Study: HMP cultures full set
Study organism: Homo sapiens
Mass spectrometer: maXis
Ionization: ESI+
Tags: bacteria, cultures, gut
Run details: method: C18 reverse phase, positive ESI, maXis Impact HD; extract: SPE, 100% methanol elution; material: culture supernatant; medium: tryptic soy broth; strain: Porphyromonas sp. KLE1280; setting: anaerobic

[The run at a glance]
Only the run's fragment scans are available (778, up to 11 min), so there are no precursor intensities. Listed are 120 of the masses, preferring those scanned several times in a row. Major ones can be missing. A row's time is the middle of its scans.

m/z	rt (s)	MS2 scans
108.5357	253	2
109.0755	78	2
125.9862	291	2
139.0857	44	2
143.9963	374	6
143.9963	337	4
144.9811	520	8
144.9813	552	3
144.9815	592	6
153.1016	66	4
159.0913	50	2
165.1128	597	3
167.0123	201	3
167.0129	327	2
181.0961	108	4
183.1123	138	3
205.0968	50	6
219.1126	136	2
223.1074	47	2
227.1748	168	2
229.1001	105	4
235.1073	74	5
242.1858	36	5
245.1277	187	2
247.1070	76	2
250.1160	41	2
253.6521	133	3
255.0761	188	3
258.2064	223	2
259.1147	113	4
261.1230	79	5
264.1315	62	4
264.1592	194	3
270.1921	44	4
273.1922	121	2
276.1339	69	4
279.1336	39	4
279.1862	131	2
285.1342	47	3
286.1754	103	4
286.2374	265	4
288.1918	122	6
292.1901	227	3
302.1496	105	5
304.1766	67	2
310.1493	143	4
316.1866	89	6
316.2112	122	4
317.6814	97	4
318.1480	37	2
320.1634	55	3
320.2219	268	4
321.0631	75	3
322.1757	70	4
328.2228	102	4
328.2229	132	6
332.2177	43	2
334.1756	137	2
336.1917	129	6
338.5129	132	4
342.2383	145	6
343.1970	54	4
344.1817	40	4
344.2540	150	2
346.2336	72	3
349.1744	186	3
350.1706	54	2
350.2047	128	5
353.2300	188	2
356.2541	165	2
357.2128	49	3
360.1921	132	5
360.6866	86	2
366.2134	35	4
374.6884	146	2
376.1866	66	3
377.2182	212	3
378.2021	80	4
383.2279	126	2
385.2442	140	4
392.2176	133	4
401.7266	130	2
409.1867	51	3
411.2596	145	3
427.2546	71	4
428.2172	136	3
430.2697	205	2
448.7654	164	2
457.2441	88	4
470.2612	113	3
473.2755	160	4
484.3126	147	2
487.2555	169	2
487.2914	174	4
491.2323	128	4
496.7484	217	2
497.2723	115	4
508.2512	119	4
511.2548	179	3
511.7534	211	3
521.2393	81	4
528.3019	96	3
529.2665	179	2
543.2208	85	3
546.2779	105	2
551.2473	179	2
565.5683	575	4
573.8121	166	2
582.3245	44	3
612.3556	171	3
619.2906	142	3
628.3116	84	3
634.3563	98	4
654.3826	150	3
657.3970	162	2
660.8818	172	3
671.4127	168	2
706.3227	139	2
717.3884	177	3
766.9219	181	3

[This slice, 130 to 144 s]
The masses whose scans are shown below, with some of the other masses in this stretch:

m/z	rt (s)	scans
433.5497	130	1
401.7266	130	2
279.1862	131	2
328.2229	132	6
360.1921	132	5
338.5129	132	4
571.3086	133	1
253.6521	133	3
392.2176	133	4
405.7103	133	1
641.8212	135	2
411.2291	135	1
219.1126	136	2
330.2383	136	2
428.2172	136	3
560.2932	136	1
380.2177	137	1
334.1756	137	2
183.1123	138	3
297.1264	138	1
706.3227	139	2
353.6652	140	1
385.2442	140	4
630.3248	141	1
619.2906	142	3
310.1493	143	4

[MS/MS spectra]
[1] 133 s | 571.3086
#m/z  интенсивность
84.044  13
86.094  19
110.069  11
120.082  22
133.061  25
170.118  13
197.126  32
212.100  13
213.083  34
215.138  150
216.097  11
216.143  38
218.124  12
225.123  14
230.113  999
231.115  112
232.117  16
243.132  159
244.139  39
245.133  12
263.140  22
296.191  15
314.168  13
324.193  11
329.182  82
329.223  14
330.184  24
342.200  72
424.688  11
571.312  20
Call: Likely formula C25H42N6O9 ([M+H]+, ion C25H43N6O9+). (p = 0.98). Class: Polypeptides.
Fragment ions:
571.312: precursor
230.113: C9H16N3O4+
215.138: C10H19N2O3+
Candidates for C25H42N6O9 [M+H]+, with the chance of each:
49% CCC(C)C(NC(=O)C(N)CCC(=O)O)C(=O)NC(C(=O)N1CCCC1C(=O)NC(CC(N)=O)C(=O)O)C(C)C
51% not listed

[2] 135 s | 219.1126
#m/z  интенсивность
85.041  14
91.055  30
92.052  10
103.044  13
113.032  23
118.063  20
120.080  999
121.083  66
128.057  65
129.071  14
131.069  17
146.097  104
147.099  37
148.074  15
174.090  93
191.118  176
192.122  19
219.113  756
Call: The ion is C12H15N2O2+. (p = 1.00). Class: Carboxylic acids and derivatives.
Fragment ions:
219.113: precursor
191.118: C11H15N2O+ loss of CO
174.090: C11H12NO+ loss of CH3NO
146.097: C10H12N+ loss of C2H3NO2

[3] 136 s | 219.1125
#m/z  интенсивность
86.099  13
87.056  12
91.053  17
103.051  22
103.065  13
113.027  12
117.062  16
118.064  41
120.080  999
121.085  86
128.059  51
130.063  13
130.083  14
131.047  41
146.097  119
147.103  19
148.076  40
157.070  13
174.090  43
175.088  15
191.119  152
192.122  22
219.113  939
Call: The ion is C12H15N2O2+. (p = 1.00). Class: Carboxylic acids and derivatives.
Fragment ions:
219.113: precursor
174.090: C11H12NO+ loss of CH3NO
146.097: C10H12N+ loss of C2H3NO2
118.064: C8H8N+
Candidates for C12H14N2O2 [M+H]+, with the chance of each:
46% Cyclo(L-Phe-Ala), CC1NC(=O)C(Cc2ccccc2)NC1=O
54% not listed

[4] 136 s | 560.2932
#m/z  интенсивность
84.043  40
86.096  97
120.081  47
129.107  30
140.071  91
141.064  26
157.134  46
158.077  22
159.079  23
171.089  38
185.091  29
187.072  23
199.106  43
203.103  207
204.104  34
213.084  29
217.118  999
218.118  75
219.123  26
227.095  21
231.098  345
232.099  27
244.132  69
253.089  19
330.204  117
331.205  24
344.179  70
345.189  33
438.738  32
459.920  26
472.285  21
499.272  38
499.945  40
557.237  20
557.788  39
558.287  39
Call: Likely formula C24H41N5O10 ([M+H]+, ion C24H42N5O10+). (p = 0.95). Class: Polypeptides.
Fragment ions:
330.204: C20H28NO3+
244.132: C15H18NO2+
231.098: C9H15N2O5+
218.118: C13H16NO2+
217.118: C9H17N2O4+
203.103: C8H15N2O4+
140.071: C7H10NO2+
86.096: C5H12N+
Candidates for C24H41N5O10 [M+H]+, with the chance of each:
12% CCC(C)C(NC(=O)C(CCC(=O)O)NC(=O)C(N)C(C)O)C(=O)N1CCCC1C(=O)NC(C(=O)O)C(C)O (in silico)
7% CC(C)CC(NC(=O)C(CCC(=O)O)NC(=O)C(N)C(C)O)C(=O)N1CCCC1C(=O)NC(C(=O)O)C(C)O (in silico)
81% not listed

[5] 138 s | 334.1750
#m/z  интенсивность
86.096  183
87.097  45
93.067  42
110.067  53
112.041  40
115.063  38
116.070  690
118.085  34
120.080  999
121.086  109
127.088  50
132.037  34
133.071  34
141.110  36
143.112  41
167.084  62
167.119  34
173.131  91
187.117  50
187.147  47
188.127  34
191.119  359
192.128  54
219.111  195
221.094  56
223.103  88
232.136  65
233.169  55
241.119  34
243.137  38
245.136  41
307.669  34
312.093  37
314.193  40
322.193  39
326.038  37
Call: Likely formula C17H23N3O4 ([M+H]+, ion C17H24N3O4+). (p = 0.99).
Fragment ions:
219.111: C12H15N2O2+
187.147: C14H19+
173.131: C13H17+
167.084: C13H11+
116.070: C5H10NO2+
93.067: C2H9N2O2+
86.096: C5H12N+
Candidates for C17H23N3O4 [M+H]+, with the chance of each:
21% Phe-Ala-Pro, CC(NC(=O)C(N)Cc1ccccc1)C(=O)N1CCCC1C(=O)O
17% Ala-Phe-Pro, CC(N)C(=O)NC(Cc1ccccc1)C(=O)N1CCCC1C(=O)O
62% not listed

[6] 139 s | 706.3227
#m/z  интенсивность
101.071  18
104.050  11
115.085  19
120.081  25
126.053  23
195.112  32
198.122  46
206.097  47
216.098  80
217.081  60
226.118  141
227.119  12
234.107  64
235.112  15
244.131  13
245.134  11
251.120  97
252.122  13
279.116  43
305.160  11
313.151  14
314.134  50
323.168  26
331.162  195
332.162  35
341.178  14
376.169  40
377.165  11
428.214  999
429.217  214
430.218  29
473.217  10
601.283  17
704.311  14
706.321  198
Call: Likely formula C32H47N7O9S ([M+H]+, ion C32H48N7O9S+). (p = 0.95). Class: Polypeptides.
Fragment ions:
706.321: precursor
251.120: C13H19N2OS+
226.118: C10H16N3O3+
217.081: C8H13N2O5+
206.097: C15H12N+
198.122: C9H16N3O2+
Candidates for C32H47N7O9S [M+H]+, with the chance of each:
19% CSCCC(N)C(=O)NC(Cc1ccccc1)C(=O)N1CCCC1C(=O)N1CCCC1C(=O)NC(CCC(N)=O)C(=O)NC(CO)C(=O)O (in silico)
81% not listed

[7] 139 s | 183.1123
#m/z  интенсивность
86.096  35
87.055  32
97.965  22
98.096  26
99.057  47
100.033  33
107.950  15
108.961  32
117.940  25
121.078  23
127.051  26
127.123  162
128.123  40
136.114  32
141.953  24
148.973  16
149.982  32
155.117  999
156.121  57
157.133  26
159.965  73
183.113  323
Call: Ion formula probably C9H15N2O2+. (p = 0.64).
Fragment ions:
183.113: precursor
155.117: C8H15N2O+ loss of CO
127.123: C7H15N2+ loss of C2O2
Candidates for C9H14N2O2 [M+H]+, with the chance of each:
16% Cyclo(dehydroala-Leu), C=C1NC(=O)C(CC(C)C)NC1=O
84% not listed

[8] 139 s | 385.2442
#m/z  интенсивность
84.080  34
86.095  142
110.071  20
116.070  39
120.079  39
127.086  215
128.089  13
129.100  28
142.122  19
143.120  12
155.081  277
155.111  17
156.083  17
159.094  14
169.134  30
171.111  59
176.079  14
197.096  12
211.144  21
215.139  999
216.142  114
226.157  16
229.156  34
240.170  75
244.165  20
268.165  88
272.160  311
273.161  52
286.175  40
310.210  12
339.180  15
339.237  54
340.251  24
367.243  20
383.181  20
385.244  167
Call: Likely formula C18H32N4O5 ([M+H]+, ion C18H33N4O5+). (p = 0.97). Class: Polypeptides.
Fragment ions:
385.244: precursor
339.237: C17H31N4O3+ loss of CH2O2
286.175: C13H24N3O4+ loss of C5H9NO
272.160: C12H22N3O4+
268.165: C13H22N3O3+
240.170: C12H22N3O2+
215.139: C10H19N2O3+
155.081: C7H11N2O2+
127.086: C6H11N2O+
86.095: C5H12N+
Candidates for C18H32N4O5 [M+H]+, with the chance of each:
11% CCC(C)C(N)C(=O)NCC(=O)N1CCCC1C(=O)NC(C(=O)O)C(C)C (in silico)
11% CC(C)CC(N)C(=O)NCC(=O)N1CCCC1C(=O)NC(C(=O)O)C(C)C (in silico)
78% not listed

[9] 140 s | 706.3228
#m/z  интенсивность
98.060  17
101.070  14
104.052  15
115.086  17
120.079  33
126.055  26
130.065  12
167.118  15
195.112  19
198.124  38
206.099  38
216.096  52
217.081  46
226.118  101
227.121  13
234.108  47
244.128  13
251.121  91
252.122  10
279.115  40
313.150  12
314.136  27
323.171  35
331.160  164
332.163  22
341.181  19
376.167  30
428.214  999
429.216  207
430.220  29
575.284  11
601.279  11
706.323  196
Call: Likely formula C32H47N7O9S ([M+H]+, ion C32H48N7O9S+). (p = 0.95). Class: Polypeptides.
Fragment ions:
706.323: precursor
331.160: C13H23N4O6+
251.121: C13H19N2OS+
226.118: C10H16N3O3+
216.096: C8H14N3O4+
Candidates for C32H47N7O9S [M+H]+, with the chance of each:
19% CSCCC(N)C(=O)NC(Cc1ccccc1)C(=O)N1CCCC1C(=O)N1CCCC1C(=O)NC(CCC(N)=O)C(=O)NC(CO)C(=O)O (in silico)
81% not listed

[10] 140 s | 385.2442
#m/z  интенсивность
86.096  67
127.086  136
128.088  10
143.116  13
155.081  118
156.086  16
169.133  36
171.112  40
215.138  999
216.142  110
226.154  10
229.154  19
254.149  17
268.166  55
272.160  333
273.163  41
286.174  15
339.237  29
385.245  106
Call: Likely formula C18H32N4O5 ([M+H]+, ion C18H33N4O5+). (p = 0.99). Class: Polypeptides.
Fragment ions:
385.245: precursor
272.160: C12H22N3O4+
268.166: C13H22N3O3+
215.138: C10H19N2O3+
171.112: C8H15N2O2+
155.081: C7H11N2O2+
127.086: C6H11N2O+
86.096: C5H12N+
Candidates for C18H32N4O5 [M+H]+, with the chance of each:
11% CCC(C)C(N)C(=O)NCC(=O)N1CCCC1C(=O)NC(C(=O)O)C(C)C (in silico)
11% CC(C)CC(N)C(=O)NCC(=O)N1CCCC1C(=O)NC(C(=O)O)C(C)C (in silico)
78% not listed

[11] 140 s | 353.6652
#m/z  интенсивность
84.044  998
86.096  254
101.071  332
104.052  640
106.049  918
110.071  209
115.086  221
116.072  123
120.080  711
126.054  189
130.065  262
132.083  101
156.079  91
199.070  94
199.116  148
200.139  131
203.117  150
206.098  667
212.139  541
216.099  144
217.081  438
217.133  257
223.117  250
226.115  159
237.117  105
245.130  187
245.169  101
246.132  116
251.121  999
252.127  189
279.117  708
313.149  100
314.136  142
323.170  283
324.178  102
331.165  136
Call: Fragments with one fitting formula: 130.065 C9H8N+, 115.086 C5H11N2O+, 106.049 C3H8NO3+, 101.071 C4H9N2O+, 86.096 C5H12N+, 84.044 C4H6NO+. Commonly read as 130.065 (indole methylene), 86.096 (leucine or isoleucine immonium), 84.044 (glutamate or glutamine fragment), though other structures fit.

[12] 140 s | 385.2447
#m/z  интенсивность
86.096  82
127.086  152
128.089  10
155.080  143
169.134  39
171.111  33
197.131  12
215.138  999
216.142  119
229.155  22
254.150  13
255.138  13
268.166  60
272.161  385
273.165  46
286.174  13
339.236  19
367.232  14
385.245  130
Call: Likely formula C18H32N4O5 ([M+H]+, ion C18H33N4O5+). (p = 0.99). Class: Polypeptides.
Fragment ions:
385.245: precursor
272.161: C12H22N3O4+
215.138: C10H19N2O3+
155.080: C7H11N2O2+
127.086: C6H11N2O+
86.096: C5H12N+
Candidates for C18H32N4O5 [M+H]+, with the chance of each:
11% CCC(C)C(N)C(=O)NCC(=O)N1CCCC1C(=O)NC(C(=O)O)C(C)C (in silico)
11% CC(C)CC(N)C(=O)NCC(=O)N1CCCC1C(=O)NC(C(=O)O)C(C)C (in silico)
78% not listed

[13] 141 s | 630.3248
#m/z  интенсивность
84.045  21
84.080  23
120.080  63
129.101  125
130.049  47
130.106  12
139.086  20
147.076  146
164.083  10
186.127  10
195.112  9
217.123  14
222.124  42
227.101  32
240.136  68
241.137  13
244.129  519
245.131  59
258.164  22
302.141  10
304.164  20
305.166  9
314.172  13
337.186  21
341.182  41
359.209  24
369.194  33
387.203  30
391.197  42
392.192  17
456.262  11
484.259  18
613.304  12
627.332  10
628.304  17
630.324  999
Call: Likely formula C30H43N7O8 ([M+H]+, ion C30H44N7O8+). (p = 0.94). Class: Polypeptides.
Fragment ions:
630.324: precursor
391.197: C19H27N4O5+
369.194: C13H29N4O8+
227.101: C10H15N2O4+
147.076: C5H11N2O3+
130.049: C5H8NO3+
129.101: C6H13N2O+
84.080: C5H10N+
84.045: C4H6NO+
Candidates for C30H43N7O8 [M+H]+, with the chance of each:
23% NCCCCC(NC(=O)C1CCC(=O)N1)C(=O)NC(Cc1ccccc1)C(=O)N1CCCC1C(=O)NC(CCC(N)=O)C(=O)O (in silico)
77% not listed

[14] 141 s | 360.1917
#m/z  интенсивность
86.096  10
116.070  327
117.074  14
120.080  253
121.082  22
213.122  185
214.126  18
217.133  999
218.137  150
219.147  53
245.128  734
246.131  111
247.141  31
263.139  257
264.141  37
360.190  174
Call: [M+H]+ of C19H25N3O4; probably Pro-Phe-Pro, O=C(NC(Cc1ccccc1)C(=O)N1CCCC1C(=O)O)C1CCCN1 or a near isomer. (p = 0.72). Class: Polypeptides.
Fragment ions:
360.190: precursor
263.139: C14H19N2O3+ loss of C5H7NO
245.128: C14H17N2O2+
219.147: C13H19N2O+
217.133: C13H17N2O+
213.122: C10H17N2O3+
116.070: C5H10NO2+

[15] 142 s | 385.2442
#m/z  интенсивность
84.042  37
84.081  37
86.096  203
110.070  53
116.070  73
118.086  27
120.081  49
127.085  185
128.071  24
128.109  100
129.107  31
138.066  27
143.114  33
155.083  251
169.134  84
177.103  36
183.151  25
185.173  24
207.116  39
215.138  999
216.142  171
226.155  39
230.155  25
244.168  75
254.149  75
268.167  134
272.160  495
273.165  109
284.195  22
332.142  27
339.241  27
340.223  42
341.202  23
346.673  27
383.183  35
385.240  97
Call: Likely formula C18H32N4O5 ([M+H]+, ion C18H33N4O5+). (p = 0.95). Class: Polypeptides.
Fragment ions:
385.240: precursor
340.223: C17H30N3O4+ loss of CH3NO
272.160: C12H22N3O4+
254.149: C12H20N3O3+
244.168: C16H22NO+
215.138: C10H19N2O3+
116.070: C5H10NO2+
110.070: C5H8N3+
86.096: C5H12N+
Candidates for C18H32N4O5 [M+H]+, with the chance of each:
11% CCC(C)C(N)C(=O)NCC(=O)N1CCCC1C(=O)NC(C(=O)O)C(C)C (in silico)
11% CC(C)CC(N)C(=O)NCC(=O)N1CCCC1C(=O)NC(C(=O)O)C(C)C (in silico)
78% not listed

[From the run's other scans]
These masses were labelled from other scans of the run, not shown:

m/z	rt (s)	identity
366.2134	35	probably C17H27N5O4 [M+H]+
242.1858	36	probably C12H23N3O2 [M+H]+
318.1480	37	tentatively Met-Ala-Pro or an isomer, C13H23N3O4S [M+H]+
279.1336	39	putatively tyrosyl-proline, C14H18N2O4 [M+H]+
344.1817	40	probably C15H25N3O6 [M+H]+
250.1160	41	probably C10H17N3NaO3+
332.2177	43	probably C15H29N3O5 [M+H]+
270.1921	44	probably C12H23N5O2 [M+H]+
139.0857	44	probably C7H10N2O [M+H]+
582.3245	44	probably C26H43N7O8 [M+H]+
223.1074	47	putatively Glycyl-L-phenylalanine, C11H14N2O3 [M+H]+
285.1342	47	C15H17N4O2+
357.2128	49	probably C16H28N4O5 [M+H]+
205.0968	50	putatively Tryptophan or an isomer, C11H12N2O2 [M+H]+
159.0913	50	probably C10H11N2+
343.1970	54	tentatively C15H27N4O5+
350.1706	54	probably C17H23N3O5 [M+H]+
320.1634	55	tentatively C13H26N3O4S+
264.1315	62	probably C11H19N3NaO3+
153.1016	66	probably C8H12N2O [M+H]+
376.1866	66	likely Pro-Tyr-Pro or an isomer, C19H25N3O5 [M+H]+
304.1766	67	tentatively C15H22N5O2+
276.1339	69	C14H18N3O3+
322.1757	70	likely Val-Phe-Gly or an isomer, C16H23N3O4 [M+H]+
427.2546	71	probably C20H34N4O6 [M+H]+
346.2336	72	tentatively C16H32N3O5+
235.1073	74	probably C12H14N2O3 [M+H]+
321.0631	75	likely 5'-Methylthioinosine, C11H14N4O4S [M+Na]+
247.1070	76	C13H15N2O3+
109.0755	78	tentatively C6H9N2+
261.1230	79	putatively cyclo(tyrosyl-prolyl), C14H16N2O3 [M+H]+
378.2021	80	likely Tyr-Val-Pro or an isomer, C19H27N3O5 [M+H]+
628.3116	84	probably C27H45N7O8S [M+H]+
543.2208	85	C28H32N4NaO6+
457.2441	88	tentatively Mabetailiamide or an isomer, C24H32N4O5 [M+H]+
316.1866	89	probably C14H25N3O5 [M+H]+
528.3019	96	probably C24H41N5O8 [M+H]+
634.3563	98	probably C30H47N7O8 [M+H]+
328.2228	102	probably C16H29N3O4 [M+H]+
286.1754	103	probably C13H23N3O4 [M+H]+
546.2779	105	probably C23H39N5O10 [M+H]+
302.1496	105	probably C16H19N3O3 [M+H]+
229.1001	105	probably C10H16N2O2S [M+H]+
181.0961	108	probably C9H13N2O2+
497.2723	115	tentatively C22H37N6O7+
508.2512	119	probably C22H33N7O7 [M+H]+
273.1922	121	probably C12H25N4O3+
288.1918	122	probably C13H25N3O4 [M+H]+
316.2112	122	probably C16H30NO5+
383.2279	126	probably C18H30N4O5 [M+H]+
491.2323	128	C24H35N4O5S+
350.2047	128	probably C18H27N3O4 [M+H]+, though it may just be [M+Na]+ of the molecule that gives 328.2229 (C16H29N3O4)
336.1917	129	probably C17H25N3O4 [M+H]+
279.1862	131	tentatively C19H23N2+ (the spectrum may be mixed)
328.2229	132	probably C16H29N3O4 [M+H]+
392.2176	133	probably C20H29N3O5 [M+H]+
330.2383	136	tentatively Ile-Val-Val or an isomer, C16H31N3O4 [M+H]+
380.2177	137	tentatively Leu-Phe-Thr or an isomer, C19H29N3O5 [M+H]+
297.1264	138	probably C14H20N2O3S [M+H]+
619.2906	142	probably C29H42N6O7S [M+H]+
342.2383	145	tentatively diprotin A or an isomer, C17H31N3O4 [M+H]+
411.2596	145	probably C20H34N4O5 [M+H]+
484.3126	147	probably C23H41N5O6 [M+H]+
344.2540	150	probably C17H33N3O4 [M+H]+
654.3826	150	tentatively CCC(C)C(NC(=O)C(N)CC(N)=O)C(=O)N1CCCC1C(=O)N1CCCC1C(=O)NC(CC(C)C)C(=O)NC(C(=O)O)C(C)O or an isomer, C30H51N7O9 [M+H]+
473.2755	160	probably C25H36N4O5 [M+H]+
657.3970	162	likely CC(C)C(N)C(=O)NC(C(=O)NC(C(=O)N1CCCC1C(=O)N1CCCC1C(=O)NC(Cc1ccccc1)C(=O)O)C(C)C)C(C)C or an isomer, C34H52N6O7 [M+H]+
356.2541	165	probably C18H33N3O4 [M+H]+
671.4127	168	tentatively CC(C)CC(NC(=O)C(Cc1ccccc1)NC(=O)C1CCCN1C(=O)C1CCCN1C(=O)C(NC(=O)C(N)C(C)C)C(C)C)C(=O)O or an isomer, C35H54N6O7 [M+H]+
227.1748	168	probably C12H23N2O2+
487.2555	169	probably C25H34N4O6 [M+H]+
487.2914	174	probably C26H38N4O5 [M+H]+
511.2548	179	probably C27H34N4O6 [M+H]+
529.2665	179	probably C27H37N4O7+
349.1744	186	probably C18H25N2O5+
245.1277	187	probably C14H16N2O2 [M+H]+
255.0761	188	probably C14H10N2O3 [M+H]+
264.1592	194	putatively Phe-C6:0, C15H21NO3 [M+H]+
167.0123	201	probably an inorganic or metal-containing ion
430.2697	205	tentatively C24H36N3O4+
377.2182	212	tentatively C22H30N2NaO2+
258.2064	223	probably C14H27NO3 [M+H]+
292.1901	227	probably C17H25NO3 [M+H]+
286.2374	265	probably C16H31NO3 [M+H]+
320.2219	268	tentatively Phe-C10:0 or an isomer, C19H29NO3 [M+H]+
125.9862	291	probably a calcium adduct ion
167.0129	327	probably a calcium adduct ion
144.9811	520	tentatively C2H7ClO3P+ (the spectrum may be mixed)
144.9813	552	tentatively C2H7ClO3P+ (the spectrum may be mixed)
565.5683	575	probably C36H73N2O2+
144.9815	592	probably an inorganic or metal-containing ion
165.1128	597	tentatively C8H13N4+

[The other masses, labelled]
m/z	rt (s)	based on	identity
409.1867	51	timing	probably [2M+H]+ of the molecule that gives 205.0968 (putatively Tryptophan or an isomer)
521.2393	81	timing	probably [2M+H]+ of the molecule that gives 261.1230 (putatively cyclo(tyrosyl-prolyl))
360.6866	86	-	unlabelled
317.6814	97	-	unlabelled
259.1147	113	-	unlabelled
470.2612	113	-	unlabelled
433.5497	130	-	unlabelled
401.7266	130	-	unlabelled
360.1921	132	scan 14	likely Pro-Phe-Pro or an isomer, C19H25N3O4 [M+H]+
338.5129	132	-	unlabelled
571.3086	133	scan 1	probably C25H42N6O9 [M+H]+
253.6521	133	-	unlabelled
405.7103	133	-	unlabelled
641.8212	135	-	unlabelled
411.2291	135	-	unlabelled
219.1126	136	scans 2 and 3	C12H15N2O2+
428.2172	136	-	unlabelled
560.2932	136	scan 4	probably C24H41N5O10 [M+H]+
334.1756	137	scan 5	probably C17H23N3O4 [M+H]+
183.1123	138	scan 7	tentatively C9H15N2O2+
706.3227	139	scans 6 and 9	probably C32H47N7O9S [M+H]+
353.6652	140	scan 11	unlabelled
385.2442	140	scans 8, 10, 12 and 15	probably C18H32N4O5 [M+H]+
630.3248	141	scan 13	probably C30H43N7O8 [M+H]+
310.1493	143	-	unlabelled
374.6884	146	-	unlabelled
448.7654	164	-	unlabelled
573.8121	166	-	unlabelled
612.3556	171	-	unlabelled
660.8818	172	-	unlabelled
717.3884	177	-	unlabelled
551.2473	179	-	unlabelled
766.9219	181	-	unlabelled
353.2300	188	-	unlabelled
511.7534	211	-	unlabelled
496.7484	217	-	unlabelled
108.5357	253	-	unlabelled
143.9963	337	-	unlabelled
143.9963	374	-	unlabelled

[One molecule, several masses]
- At 50 s, 2 masses probably come from one molecule, putatively Tryptophan or an isomer (C11H12N2O2): 205.0968 [M+H]+ and 409.1867 [2M+H]+.
- At 79 s, 2 masses probably come from one molecule, putatively cyclo(tyrosyl-prolyl) (C14H16N2O3): 261.1230 [M+H]+ and 521.2393 [2M+H]+.